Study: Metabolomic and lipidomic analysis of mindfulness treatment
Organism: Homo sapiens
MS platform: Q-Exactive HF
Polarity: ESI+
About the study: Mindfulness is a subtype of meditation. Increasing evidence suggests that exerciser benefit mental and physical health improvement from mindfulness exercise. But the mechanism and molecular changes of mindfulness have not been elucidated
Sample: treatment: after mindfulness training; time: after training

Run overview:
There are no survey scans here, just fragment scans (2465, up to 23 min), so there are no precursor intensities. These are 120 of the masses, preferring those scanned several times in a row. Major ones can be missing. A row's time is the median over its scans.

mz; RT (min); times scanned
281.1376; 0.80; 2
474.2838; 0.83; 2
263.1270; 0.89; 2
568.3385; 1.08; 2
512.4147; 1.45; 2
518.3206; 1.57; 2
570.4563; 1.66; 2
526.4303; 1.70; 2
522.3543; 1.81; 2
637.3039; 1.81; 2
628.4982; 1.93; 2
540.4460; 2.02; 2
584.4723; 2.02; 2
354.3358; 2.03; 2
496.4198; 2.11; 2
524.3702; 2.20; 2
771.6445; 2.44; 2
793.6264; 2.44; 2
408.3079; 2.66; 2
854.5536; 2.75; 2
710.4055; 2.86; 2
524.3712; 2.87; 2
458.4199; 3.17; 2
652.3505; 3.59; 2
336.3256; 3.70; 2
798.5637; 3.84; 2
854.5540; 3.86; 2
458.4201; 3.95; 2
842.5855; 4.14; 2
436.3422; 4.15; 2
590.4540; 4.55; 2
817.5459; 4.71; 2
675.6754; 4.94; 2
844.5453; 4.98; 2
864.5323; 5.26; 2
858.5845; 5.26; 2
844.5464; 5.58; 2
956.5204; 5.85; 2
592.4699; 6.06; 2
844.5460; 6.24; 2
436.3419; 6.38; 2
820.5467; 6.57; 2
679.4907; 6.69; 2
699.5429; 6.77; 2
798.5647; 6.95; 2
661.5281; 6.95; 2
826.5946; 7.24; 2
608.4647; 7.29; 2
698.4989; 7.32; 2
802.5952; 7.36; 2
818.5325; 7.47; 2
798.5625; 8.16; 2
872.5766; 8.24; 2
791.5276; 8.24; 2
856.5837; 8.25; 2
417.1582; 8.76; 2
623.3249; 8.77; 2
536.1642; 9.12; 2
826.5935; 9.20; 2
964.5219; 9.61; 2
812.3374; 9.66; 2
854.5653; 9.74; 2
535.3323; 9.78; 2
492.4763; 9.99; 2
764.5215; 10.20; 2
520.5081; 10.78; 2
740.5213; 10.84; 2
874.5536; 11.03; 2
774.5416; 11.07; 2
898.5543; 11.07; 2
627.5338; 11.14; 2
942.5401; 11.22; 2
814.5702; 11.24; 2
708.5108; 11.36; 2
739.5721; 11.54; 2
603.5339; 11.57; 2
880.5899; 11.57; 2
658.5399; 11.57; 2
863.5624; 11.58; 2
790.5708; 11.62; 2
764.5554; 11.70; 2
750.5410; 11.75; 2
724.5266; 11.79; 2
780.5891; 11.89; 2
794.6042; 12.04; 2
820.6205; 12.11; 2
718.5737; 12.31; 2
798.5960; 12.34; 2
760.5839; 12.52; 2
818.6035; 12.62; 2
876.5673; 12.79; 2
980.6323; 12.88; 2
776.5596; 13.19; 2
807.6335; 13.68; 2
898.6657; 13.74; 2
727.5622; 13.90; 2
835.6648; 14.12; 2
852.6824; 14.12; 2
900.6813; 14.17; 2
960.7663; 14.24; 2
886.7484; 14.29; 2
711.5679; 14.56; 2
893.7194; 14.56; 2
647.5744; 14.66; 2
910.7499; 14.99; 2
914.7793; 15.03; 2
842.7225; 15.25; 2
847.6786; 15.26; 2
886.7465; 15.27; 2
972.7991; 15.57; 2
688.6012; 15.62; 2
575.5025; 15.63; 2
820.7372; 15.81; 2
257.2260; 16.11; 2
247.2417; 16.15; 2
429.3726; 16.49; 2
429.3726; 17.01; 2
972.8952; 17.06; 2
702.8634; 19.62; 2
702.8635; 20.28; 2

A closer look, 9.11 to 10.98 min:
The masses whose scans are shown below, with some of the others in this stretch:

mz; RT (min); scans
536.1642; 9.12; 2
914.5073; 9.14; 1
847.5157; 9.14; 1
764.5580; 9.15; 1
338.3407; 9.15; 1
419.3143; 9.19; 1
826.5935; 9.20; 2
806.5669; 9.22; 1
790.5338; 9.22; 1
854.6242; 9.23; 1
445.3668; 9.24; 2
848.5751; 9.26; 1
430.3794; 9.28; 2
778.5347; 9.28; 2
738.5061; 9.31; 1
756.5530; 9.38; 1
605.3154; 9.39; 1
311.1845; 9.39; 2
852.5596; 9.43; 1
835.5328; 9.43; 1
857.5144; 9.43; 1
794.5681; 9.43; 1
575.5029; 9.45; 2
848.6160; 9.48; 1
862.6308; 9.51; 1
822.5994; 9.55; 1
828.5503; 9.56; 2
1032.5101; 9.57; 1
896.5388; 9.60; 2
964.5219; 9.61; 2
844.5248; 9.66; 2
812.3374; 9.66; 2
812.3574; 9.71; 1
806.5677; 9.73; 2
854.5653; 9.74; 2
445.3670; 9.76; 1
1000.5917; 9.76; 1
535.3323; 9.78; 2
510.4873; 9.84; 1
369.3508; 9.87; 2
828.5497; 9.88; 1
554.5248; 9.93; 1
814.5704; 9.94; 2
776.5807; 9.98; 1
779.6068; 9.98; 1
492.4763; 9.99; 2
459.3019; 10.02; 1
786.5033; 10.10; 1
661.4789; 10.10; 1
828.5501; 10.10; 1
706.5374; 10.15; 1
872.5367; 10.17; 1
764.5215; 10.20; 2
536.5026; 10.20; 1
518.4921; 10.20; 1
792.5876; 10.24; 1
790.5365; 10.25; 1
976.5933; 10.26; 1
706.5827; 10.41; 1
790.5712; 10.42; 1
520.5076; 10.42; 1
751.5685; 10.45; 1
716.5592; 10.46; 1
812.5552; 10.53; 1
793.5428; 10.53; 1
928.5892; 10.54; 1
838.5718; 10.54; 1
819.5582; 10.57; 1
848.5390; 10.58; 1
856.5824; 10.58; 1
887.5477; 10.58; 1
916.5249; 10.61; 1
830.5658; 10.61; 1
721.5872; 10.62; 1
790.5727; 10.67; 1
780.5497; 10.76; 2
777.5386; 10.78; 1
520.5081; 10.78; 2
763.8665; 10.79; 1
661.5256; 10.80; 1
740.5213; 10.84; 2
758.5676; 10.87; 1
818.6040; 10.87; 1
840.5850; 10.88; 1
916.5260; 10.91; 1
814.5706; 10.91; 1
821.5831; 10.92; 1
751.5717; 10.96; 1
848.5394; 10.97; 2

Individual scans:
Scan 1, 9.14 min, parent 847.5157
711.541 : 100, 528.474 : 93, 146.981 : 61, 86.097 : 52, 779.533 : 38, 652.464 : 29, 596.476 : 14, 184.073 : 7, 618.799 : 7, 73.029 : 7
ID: Small ions: 86.097 C5H12N+, 73.029 C3H5O2+.

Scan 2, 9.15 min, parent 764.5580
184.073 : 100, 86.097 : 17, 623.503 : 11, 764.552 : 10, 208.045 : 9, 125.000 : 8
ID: [M+H]+ of PC O-36:6, C44H78NO7P (rule-based lipid annotation). Sum composition; the individual chains are not resolved.

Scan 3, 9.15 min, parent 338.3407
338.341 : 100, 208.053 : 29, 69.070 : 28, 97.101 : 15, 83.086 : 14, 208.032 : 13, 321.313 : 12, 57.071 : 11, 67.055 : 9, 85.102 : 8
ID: Small ions: 97.101 C7H13+, 83.086 C6H11+, 69.070 C5H9+, 67.055 C5H7+, 57.071 C4H9+.

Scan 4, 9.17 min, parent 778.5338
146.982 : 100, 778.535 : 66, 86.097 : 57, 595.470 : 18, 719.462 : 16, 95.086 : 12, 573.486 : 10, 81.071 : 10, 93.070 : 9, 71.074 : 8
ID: Composition C42H78NNaO8P+; not identified further. Likely class: Glycerophospholipids.

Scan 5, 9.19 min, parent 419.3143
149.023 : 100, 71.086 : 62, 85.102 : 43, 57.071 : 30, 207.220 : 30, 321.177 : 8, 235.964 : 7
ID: Ranked ion formulas (unconfirmed): C26H43O4+, score 0.84. The first would be C26H42O4 as [M+H]+. Under C26H43O4+: fragments: 149.023 C8H5O3+, 71.086 C5H11+. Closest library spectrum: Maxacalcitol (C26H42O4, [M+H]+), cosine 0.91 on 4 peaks; too weak to name it.

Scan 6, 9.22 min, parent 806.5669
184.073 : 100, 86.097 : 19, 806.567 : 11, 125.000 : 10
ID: [M+H]+ of PC 38:6, C46H80NO8P.

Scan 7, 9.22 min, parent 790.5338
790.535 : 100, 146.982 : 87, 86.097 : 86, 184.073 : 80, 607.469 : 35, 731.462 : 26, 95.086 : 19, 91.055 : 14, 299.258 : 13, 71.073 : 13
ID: Composition C43H78NNaO8P+; not identified further. Likely class: Glycerophospholipids.

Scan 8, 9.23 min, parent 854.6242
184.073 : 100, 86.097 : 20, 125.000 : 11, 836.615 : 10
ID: Mass differences fit H2O to 836.615. Small ions: 86.097 C5H12N+.

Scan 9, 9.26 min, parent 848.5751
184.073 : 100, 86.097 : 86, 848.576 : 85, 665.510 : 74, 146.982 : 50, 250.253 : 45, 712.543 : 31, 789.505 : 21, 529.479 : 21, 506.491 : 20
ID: Mass differences fit C3H9N to 789.505. Tentative composition C46H84NNaO9P+. Likely class: Glycerophospholipids.

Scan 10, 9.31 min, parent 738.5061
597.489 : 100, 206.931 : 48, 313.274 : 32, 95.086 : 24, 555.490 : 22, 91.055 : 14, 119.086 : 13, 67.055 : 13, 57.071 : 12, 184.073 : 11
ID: Fragment formulas: 555.490 C34H68O3P+, 313.274 C19H37O3+, 119.086 C9H11+, 95.086 C7H11+, 91.055 C7H7+, 67.055 C5H7+. Composition C41H73NO8P+; not identified further. Likely class: Glycerophospholipids.

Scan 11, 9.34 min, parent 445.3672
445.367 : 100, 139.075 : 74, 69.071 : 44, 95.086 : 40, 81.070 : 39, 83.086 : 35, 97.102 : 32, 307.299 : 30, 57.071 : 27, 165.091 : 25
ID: Composition C29H49O3+; not identified further.

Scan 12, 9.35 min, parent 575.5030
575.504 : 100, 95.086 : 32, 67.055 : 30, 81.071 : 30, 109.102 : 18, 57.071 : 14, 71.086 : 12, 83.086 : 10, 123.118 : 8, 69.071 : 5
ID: C37H67O4+; most likely C37H68O5 as [M+H-H2O]+. No structure assigned. Likely class: Glycerolipids.

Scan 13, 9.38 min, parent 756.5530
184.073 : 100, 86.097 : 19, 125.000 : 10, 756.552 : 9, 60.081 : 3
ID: Fragments: 184.073 C5H15NO4P+, 125.000 C2H6O4P+, 86.097 C5H12N+. phosphatidylcholine; PC 34:3; C42H78NO8P; [M+H]+.

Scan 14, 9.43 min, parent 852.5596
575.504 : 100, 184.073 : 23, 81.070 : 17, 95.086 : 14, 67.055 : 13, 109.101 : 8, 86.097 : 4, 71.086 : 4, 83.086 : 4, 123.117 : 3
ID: Assigned ions: 575.504 C37H67O4+, 109.101 C8H13+, 95.086 C7H11+, 81.070 C6H9+, 67.055 C5H7+. Fragments are those of a phosphatidylinositol. Mass fits PI 34:2, C43H79O13P, as [M+NH4]+.

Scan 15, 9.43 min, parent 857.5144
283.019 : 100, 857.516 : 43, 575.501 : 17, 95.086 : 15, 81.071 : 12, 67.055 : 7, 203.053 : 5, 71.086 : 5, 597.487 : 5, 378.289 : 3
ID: Appears at about the same time as scan 14, and together they fit one molecule, C43H79O13P, as [M+NH4]+ there and [M+Na]+ here. So this ion is probably C43H79NaO13P+.

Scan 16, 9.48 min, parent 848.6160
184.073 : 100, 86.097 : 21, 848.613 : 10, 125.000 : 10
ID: Composition C49H87NO8P+; not identified further.

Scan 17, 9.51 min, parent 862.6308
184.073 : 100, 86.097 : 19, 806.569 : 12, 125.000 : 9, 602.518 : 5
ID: Fragments are those of a phosphatidylcholine. Mass fits PC 42:6, C50H88NO8P, as [M+H]+. Sum composition; the individual chains are not resolved.

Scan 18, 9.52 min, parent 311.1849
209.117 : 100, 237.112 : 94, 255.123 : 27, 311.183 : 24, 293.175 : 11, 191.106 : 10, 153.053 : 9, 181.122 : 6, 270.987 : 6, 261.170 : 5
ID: C17H27O5+; most likely C17H26O5 as [M+H]+. No structure assigned.

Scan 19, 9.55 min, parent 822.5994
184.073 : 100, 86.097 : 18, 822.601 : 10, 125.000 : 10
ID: Fragments: 184.073 C5H15NO4P+, 125.000 C2H6O4P+, 86.097 C5H12N+. Composition C47H85NO8P+; not identified further. Likely class: Glycerophospholipids.

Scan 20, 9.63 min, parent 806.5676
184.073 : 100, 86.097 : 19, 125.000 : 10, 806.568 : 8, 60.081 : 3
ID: phosphatidylcholine; PC 38:6; C46H80NO8P; [M+H]+.

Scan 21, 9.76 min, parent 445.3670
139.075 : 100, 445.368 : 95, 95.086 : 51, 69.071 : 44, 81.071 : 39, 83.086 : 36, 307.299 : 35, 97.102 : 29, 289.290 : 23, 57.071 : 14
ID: Composition C29H49O3+; not identified further.
Possible structures for C29H48O3 [M+H]+ (probability):
- CC(=CC(=O)c1c(C)c(O)c(C)c(C)c1O)CCCC(C)CCCC(C)CCCC(C)C, p=0.06
- CC(=CCC1=C(C)C(=O)C2(C)OC2(C)C1=O)CCCC(C)CCCC(C)CCCC(C)C, p=0.03
- Cc1c(C)c2c(c(C=O)c1O)CCC(C)(CCCC(C)CCCC(C)CCCC(C)C)O2, p=0.03
- Cc1cc2c(c(C)c1O)C(=O)CC(C)(CCCC(C)CCCC(C)CCCCC(C)C)O2 (in silico), p=0.03
- other, p=0.85

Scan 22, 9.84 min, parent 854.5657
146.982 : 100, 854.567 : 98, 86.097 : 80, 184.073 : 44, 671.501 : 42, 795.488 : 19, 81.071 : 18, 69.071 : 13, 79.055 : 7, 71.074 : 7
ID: Peaks explained: 146.982 C2H5NaO4P+, 86.097 C5H12N+. C48H82NNaO8P+; most likely C48H82NO8P as [M+Na]+. No structure assigned. Likely class: Glycerophospholipids.

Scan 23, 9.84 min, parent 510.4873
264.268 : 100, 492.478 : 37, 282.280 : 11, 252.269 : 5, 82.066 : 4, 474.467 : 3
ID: The fragments point to ceramide: Cer 18:1;O2/14:0, C32H63NO3, [M+H]+.

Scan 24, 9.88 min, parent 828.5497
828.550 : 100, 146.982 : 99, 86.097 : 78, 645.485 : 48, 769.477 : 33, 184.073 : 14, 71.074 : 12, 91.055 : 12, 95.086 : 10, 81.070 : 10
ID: Mass differences fit C3H9N to 769.477. C46H80NNaO8P+; most likely C46H80NO8P as [M+Na]+. No structure assigned. Likely class: Glycerophospholipids.

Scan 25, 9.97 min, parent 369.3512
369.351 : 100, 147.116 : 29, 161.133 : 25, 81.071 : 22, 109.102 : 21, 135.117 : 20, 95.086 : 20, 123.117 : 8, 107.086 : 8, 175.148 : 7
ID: Assigned ions: 161.133 C12H17+, 147.116 C11H15+, 135.117 C10H15+, 109.102 C8H13+, 95.086 C7H11+, 81.071 C6H9+. Composition C27H45+; not identified further. Likely class: Steroids and steroid derivatives.
Possible structures (probability):
- Cholestan-3-One, CC(C)CCCC(C)C1CCC2C3CCC4CC(=O)CCC4(C)C3CCC12C as [M+H-H2O]+, p=0.18
- 5-beta-cholestan-3-beta,6-beta-diol, CC(C)CCCC(C)C1CCC2C3CC(O)C4CC(O)CCC4(C)C3CCC12C as [M+H-2H2O]+, p=0.07
- 5beta-cholestane-3alpha,7alpha-diol, CC(C)CCCC(C)C1CCC2C3C(O)CC4CC(O)CCC4(C)C3CCC12C as [M+H-2H2O]+, p=0.06
- 5alpha-Hydroxycholesterol, CC(C)CCCC(C)C1CCC2C3CCC4(O)CC(O)CCC4(C)C3CCC12C as [M+H-2H2O]+, p=0.06
- CC(C)CCCC(C)C1CCC2C3CCC4CC(O)CC(O)C4(C)C3CCC12C as [M+H-2H2O]+, p=0.05
- other, p=0.58

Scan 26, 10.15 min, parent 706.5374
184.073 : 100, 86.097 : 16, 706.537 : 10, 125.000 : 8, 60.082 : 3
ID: Fragment formulas: 184.073 C5H15NO4P+, 125.000 C2H6O4P+, 86.097 C5H12N+. Fragments are those of a phosphatidylcholine. Mass fits PC 30:0, C38H76NO8P, as [M+H]+.

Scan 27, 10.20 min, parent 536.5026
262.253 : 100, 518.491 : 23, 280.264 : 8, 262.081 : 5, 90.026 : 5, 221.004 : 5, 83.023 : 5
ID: A weak lead: Cer 34:2;O2, C34H65NO3, [M+H]+. Another ion of the same compound would help confirm this.

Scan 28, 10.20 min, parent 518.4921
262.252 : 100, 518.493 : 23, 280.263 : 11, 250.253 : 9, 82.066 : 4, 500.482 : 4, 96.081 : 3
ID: Appears at about the same time as scan 27, and together they fit one molecule, C34H65NO3, as [M+H]+ there and [M+H-H2O]+ here. So this ion is probably C34H64NO2+.

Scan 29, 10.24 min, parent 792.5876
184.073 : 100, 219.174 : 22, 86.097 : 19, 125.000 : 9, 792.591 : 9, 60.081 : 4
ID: [M+H]+ of PC O-38:6, C46H82NO7P (rule-based lipid annotation). Sum composition; the individual chains are not resolved.

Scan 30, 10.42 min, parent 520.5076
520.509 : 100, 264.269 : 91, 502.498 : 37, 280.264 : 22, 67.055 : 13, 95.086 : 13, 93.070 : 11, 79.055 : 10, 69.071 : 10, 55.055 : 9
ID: The fragments point to ceramide: Cer 18:1;O2/16:0, C34H67NO3, [M+H-H2O]+. Double-bond positions are not determined.

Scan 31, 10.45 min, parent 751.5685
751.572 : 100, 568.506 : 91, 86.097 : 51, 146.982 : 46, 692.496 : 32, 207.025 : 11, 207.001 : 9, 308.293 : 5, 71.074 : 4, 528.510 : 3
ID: C41H81N2NaO6P+; most likely C41H81N2O6P as [M+Na]+. No structure assigned.

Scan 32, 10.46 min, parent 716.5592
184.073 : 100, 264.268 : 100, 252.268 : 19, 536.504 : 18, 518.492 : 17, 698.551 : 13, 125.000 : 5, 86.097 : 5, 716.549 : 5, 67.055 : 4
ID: Assigned product ions: 264.268 C18H34N+, 184.073 C5H15NO4P+. Level 3: PC O-32:2 | C40H78NO7P | [M+H]+. Only the total of carbons and double bonds is known.

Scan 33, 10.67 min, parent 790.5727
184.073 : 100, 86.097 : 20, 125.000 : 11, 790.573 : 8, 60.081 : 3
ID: ether phosphatidylcholine; PC O-38:7; C46H80NO7P; [M+H]+.

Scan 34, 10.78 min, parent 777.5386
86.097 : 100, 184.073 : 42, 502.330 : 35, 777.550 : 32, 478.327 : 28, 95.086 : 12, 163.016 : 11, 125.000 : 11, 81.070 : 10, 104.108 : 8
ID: Small ions: 104.108 C5H14NO+, 95.086 C7H11+, 86.097 C5H12N+, 81.070 C6H9+.

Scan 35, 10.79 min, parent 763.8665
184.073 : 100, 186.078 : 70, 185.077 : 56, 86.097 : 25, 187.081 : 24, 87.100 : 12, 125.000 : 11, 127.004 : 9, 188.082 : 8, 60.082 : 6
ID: Small ions: 86.097 C5H12N+, 60.082 C3H10N+.

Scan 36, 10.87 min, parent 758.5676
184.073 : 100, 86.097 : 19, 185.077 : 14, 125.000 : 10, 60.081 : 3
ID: Lipid: PC 34:2 (C42H80NO8P, [M+H]+).

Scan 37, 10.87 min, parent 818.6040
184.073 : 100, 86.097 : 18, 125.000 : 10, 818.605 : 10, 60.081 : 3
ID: Level 3: PC O-40:7 | C48H84NO7P | [M+H]+.

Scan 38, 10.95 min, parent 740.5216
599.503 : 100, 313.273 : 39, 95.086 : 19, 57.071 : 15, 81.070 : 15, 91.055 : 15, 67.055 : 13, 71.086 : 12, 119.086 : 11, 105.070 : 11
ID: Level 3: PE 36:4 | C41H74NO8P | [M+H]+.

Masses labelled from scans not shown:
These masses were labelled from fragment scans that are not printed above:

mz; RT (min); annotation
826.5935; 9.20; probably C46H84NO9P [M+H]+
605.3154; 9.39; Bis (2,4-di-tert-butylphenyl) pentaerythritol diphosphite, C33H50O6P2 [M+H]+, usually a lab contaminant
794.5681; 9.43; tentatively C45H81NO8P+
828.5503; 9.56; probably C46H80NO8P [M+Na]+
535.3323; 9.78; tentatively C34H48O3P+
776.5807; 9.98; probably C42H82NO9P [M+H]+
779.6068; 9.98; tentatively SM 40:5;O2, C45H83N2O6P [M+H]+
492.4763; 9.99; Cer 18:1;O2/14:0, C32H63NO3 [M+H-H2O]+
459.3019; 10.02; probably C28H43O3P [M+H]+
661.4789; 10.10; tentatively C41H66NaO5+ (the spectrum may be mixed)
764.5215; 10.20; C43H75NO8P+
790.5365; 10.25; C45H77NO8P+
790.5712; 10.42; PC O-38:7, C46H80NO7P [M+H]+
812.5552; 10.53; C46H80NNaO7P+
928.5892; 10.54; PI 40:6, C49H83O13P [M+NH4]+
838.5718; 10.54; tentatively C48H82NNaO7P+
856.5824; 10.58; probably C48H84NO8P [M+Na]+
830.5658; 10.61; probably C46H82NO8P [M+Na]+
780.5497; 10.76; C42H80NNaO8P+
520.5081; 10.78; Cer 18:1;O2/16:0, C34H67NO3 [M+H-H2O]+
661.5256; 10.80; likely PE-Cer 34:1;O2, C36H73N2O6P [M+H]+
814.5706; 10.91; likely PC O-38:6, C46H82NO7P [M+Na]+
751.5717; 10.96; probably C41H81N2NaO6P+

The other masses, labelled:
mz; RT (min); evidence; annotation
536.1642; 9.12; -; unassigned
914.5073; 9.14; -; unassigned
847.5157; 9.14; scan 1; unassigned
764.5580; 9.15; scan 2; PC O-36:6, C44H78NO7P [M+H]+
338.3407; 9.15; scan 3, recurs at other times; unassigned (perhaps background, or a peak's tail)
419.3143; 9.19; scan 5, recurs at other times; unassigned (perhaps background, or a peak's tail)
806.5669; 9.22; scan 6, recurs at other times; PC 38:6, C46H80NO8P [M+H]+ (perhaps background, or a peak's tail)
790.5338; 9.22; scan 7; C43H78NNaO8P+
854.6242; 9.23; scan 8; unassigned
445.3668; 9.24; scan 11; C29H49O3+
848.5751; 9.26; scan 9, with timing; probably [M+Na]+ of the molecule that gives 826.5935 (C46H84NO9P)
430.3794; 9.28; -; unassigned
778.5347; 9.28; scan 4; C42H78NNaO8P+
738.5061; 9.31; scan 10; C41H73NO8P+
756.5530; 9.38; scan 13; PC 34:3, C42H78NO8P [M+H]+
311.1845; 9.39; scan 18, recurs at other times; probably C17H26O5 [M+H]+ (perhaps background, or a peak's tail)
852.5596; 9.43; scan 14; PI 34:2, C43H79O13P [M+NH4]+
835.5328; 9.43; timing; probably [M+H]+ of the molecule that gives 852.5596 (PI 34:2)
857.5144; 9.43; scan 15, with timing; probably [M+Na]+ of the molecule that gives 852.5596 (PI 34:2)
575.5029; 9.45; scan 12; probably C37H68O5 [M+H-H2O]+
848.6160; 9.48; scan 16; C49H87NO8P+
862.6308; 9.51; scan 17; PC 42:6, C50H88NO8P [M+H]+
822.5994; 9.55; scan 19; C47H85NO8P+
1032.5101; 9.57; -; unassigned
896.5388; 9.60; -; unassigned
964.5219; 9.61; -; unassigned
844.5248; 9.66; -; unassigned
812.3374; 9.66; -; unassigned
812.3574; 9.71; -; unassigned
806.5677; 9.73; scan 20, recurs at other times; PC 38:6, C46H80NO8P [M+H]+ (perhaps background, or a peak's tail)
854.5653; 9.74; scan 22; probably C48H82NO8P [M+Na]+
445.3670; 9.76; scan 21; C29H49O3+
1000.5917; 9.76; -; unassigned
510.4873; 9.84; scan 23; Cer 18:1;O2/14:0, C32H63NO3 [M+H]+
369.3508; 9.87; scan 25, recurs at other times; C27H45+ (perhaps background, or a peak's tail)
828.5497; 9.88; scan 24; probably C46H80NO8P [M+Na]+
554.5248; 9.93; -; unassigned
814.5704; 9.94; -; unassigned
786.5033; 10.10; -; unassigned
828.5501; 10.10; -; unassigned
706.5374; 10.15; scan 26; PC 30:0, C38H76NO8P [M+H]+
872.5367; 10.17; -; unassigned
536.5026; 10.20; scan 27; tentatively Cer 34:2;O2, C34H65NO3 [M+H]+
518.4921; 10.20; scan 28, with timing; probably [M+H-H2O]+ of the molecule that gives 536.5026 (tentatively Cer 34:2;O2)
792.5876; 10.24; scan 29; PC O-38:6, C46H82NO7P [M+H]+
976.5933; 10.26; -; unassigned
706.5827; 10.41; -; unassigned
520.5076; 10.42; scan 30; Cer 18:1;O2/16:0, C34H67NO3 [M+H-H2O]+
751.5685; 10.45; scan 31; probably C41H81N2O6P [M+Na]+
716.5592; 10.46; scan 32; PC O-32:2, C40H78NO7P [M+H]+
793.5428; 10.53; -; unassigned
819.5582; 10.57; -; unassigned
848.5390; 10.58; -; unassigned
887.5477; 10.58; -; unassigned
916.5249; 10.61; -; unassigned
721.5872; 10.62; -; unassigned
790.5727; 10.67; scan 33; PC O-38:7, C46H80NO7P [M+H]+
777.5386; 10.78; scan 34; unassigned
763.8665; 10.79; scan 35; unassigned
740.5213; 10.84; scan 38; PE 36:4, C41H74NO8P [M+H]+
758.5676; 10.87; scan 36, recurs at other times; PC 34:2, C42H80NO8P [M+H]+ (perhaps background, or a peak's tail)
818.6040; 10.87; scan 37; PC O-40:7, C48H84NO7P [M+H]+
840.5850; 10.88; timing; probably [M+Na]+ of the molecule that gives 818.6040 (PC O-40:7)
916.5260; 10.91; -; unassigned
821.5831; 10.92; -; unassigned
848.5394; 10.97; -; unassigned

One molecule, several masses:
- At 9.20 min, 2 masses probably come from one molecule, C46H84NO9P: 826.5935 [M+H]+ and 848.5751 [M+Na]+.
- At 9.43 min, 3 masses probably come from one molecule, PI 34:2 (C43H79O13P): 852.5596 [M+NH4]+, 835.5328 [M+H]+ and 857.5144 [M+Na]+.
- At 10.20 min, 2 masses probably come from one molecule, tentatively Cer 34:2;O2 (C34H65NO3): 536.5026 [M+H]+ and 518.4921 [M+H-H2O]+.
- At 10.87 min, 2 masses probably come from one molecule, PC O-40:7 (C48H84NO7P): 818.6040 [M+H]+ and 840.5850 [M+Na]+.